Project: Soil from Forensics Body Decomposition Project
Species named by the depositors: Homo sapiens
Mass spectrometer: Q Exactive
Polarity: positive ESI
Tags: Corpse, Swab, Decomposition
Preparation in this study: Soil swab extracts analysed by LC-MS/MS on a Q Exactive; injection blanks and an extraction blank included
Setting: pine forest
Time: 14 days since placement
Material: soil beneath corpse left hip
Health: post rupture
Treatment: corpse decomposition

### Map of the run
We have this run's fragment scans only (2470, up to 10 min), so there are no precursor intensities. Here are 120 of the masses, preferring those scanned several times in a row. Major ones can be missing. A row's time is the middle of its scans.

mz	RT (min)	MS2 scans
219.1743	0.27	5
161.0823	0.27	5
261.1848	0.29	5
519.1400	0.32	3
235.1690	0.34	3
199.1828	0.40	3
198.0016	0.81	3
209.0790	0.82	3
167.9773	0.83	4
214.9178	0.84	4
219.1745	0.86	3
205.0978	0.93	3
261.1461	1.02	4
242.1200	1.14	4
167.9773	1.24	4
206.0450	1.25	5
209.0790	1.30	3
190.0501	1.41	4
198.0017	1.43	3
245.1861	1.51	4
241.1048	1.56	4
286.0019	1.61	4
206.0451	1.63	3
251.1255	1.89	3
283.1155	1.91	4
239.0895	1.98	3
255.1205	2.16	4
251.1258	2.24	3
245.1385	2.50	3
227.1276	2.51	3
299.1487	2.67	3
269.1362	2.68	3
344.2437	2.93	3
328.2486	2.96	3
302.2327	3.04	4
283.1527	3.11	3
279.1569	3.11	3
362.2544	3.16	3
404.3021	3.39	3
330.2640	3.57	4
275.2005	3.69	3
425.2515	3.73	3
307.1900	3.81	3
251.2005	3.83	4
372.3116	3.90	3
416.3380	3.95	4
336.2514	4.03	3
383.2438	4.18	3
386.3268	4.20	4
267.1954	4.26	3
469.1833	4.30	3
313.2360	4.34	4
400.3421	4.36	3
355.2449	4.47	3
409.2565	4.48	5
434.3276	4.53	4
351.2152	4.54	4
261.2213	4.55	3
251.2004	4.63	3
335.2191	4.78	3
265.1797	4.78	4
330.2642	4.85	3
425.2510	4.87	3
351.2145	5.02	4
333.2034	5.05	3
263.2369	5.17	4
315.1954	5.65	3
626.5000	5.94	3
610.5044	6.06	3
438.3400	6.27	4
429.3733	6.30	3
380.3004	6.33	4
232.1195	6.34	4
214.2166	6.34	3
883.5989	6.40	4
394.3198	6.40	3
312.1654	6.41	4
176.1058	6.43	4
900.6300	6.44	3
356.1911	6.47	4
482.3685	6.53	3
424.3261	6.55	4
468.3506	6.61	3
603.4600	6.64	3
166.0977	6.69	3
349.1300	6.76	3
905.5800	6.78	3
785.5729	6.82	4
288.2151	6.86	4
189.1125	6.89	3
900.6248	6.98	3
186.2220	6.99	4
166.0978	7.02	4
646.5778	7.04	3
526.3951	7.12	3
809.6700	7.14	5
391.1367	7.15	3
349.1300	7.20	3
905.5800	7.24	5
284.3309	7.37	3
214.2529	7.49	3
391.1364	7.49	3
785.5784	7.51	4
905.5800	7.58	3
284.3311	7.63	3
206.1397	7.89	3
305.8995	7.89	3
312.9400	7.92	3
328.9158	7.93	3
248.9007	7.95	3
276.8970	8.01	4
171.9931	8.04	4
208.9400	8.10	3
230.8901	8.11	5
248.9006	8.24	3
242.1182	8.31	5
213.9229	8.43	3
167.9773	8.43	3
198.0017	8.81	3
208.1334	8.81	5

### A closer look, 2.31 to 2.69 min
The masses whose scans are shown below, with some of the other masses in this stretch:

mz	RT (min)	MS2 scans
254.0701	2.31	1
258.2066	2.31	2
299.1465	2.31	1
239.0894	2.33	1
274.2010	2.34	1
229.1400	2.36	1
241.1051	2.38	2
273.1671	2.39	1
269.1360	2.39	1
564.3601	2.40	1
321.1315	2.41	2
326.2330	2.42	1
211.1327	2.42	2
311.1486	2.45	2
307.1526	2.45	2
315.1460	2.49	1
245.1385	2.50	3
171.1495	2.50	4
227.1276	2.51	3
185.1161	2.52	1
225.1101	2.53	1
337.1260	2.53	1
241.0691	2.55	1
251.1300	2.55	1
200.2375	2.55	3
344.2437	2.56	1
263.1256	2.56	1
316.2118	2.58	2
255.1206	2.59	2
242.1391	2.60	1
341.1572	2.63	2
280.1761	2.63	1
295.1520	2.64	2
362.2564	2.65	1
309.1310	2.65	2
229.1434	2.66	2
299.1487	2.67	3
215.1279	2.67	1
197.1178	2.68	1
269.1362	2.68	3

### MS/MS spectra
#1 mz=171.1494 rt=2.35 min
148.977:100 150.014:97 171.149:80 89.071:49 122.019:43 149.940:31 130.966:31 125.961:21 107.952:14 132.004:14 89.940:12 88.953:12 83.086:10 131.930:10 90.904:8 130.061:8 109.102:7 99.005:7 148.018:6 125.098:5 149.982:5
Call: Ion formula probably C9H19N2O+. The call may need more than this one scan. Much of the strong signal is not assigned to this ion.

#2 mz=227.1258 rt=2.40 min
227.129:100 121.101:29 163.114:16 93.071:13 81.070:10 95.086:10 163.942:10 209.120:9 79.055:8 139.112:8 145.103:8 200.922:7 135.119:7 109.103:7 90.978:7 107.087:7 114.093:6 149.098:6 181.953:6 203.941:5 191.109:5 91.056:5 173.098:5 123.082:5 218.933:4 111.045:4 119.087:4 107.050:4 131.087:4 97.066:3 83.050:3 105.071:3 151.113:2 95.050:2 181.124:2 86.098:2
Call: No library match. No confident formula.

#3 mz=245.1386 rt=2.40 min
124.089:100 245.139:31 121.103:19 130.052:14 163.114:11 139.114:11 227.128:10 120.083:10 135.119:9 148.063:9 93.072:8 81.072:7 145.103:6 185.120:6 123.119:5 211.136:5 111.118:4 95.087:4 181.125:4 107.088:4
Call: Composition C12H21O5+; not identified further. This ion alone may not settle the call.

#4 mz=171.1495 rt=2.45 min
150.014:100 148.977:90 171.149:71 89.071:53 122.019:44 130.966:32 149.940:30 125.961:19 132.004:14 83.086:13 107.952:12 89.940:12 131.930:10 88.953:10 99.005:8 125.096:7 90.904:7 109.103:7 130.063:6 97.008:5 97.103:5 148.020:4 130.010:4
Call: Ion formula probably C9H19N2O+. The call may need more than this one scan. Much of the strong signal is not assigned to this ion.

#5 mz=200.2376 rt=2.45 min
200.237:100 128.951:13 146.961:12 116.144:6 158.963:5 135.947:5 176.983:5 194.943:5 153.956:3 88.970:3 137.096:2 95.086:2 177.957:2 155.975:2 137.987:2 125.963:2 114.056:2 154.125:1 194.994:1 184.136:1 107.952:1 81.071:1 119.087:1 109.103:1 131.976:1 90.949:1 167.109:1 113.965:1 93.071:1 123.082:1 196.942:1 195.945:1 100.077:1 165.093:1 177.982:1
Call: Reads as inorganic or metal-containing ion.

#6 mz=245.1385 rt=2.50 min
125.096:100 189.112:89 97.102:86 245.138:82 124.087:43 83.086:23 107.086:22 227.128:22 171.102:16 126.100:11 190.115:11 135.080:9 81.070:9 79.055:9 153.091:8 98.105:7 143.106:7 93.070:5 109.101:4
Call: Fragment formulas: 189.112 C9H17O4+, 125.096 C8H13O+. Composition C12H21O5+; not identified further.

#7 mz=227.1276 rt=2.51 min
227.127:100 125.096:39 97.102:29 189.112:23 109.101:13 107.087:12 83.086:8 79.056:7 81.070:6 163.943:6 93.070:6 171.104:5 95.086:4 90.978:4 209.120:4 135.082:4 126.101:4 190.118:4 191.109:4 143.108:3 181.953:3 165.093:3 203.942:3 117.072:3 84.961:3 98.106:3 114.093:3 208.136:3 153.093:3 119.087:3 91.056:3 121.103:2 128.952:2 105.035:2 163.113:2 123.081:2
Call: Composition C12H19O4+; not identified further.

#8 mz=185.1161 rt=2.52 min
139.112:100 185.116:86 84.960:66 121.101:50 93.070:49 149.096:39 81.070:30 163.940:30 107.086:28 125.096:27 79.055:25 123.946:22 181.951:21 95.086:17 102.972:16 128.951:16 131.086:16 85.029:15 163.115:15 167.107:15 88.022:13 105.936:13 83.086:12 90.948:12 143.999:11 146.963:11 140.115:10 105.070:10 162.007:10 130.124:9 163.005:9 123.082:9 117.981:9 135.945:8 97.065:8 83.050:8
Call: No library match. No confident formula. Mass differences fit 2 H2O to 149.096, CH2O2 to 139.112, 3 H2O to 131.086, C2H4O2 to 125.096. By mass alone: 107.086 C8H11+, 95.086 C7H11+, 93.070 C7H9+, 81.070 C6H9+, 79.055 C6H7+.

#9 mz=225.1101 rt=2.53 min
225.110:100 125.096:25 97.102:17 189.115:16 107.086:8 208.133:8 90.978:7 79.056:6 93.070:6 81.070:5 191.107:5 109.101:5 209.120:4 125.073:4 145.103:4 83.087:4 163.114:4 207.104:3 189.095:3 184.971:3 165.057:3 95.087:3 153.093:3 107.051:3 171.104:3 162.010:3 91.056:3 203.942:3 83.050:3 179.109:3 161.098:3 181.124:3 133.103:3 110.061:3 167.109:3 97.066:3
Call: Ion formula probably C10H18NaO4+. The call may need more than this one scan.

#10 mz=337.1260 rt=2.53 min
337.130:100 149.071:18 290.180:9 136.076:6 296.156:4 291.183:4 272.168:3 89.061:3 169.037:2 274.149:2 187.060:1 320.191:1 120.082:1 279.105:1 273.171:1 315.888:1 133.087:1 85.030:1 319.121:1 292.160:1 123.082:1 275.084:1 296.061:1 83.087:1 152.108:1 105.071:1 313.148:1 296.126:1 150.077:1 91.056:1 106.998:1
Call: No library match. No confident formula. By mass alone: 89.061 C4H9O2+, 85.030 C4H5O2+.

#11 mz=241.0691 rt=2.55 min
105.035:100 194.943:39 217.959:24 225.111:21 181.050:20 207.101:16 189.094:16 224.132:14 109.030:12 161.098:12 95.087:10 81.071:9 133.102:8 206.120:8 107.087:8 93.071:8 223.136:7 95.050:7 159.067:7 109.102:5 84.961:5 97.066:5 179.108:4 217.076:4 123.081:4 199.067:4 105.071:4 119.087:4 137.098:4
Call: Ion formula probably C9H14NaO6+. The call may need more than this one scan. Much of the strong signal is not assigned to this ion.

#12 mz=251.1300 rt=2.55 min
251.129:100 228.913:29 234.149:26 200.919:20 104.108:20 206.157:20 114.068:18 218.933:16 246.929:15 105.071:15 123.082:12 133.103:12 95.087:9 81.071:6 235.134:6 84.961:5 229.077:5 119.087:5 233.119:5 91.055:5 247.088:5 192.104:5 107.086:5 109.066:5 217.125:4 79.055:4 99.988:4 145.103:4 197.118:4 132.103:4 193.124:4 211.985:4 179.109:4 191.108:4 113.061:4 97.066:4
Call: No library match. No confident formula. Mass differences fit H2O to 233.119, C2H4O2 to 191.108, C5H8O4 to 119.087, C6H10O4 to 105.071. By mass alone: 109.066 C7H9O+, 107.086 C8H11+, 95.087 C7H11+, 91.055 C7H7+, 81.071 C6H9+.

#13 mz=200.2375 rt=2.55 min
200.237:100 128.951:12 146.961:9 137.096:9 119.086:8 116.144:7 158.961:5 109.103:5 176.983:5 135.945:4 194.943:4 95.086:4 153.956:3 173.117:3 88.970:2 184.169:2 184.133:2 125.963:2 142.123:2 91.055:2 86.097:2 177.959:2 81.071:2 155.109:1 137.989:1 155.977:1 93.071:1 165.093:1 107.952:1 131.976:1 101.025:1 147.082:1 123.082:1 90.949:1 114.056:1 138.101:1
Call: Reads as inorganic or metal-containing ion. A better scan would help confirm this.

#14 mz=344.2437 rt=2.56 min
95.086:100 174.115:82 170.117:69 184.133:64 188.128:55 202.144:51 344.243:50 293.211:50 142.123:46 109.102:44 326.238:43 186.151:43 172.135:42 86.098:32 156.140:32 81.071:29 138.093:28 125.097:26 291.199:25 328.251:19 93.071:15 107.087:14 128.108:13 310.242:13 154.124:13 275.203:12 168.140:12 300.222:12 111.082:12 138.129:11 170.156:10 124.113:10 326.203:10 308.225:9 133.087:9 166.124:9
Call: Fragment formulas: 170.117 C9H16NO2+, 95.086 C7H11+. Ion formula probably C18H34NO5+.

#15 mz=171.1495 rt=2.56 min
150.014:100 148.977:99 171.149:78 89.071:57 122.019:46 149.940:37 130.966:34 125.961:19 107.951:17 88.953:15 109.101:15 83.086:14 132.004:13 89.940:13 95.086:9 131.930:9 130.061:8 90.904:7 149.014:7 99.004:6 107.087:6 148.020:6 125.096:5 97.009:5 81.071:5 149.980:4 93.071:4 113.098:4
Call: Ion formula probably C9H19N2O+. The call may need more than this one scan. Much of the strong signal is not assigned to this ion.

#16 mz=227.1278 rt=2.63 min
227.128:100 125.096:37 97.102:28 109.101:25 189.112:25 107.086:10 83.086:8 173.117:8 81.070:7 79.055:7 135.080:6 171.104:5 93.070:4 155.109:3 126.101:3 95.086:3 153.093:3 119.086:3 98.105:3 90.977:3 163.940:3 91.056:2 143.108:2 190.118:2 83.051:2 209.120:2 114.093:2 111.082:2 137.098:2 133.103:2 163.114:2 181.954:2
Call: Assigned product ions: 125.096 C8H13O+, 97.102 C7H13+. Composition C12H19O4+; not identified further.

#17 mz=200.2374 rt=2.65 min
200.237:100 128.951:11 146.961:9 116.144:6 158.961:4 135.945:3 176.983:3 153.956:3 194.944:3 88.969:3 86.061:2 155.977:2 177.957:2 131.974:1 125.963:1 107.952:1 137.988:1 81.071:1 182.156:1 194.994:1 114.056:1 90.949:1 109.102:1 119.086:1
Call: Reads as inorganic or metal-containing ion.

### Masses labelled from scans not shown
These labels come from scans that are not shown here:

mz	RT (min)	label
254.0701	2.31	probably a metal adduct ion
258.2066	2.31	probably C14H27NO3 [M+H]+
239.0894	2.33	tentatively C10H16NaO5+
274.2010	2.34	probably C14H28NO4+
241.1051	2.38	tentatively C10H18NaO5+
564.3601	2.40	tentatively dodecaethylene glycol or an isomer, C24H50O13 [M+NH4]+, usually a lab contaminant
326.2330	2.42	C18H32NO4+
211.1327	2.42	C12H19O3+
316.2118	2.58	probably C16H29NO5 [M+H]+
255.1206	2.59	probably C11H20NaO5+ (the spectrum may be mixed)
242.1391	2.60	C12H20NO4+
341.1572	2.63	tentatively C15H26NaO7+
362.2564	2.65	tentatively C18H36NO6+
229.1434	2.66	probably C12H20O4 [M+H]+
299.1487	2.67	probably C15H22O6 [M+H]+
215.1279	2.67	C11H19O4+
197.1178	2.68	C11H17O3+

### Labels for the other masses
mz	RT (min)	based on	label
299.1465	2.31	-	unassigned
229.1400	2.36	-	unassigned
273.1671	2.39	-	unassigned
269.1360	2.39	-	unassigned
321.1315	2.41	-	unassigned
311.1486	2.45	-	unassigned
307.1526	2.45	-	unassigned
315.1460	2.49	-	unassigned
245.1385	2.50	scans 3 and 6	probably C12H21O5+
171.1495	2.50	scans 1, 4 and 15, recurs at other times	tentatively C9H19N2O+ (the spectrum may be mixed) (perhaps background, or a peak's tail)
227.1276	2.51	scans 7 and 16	C12H19O4+
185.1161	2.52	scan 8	unassigned
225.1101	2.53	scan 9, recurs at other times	tentatively C10H18NaO4+ (perhaps background, or a peak's tail)
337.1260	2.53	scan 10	unassigned
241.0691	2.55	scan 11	tentatively C9H14NaO6+ (the spectrum may be mixed)
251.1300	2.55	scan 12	unassigned
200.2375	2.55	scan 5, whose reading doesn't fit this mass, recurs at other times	unassigned (perhaps background, or a peak's tail)
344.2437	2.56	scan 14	tentatively C18H34NO5+
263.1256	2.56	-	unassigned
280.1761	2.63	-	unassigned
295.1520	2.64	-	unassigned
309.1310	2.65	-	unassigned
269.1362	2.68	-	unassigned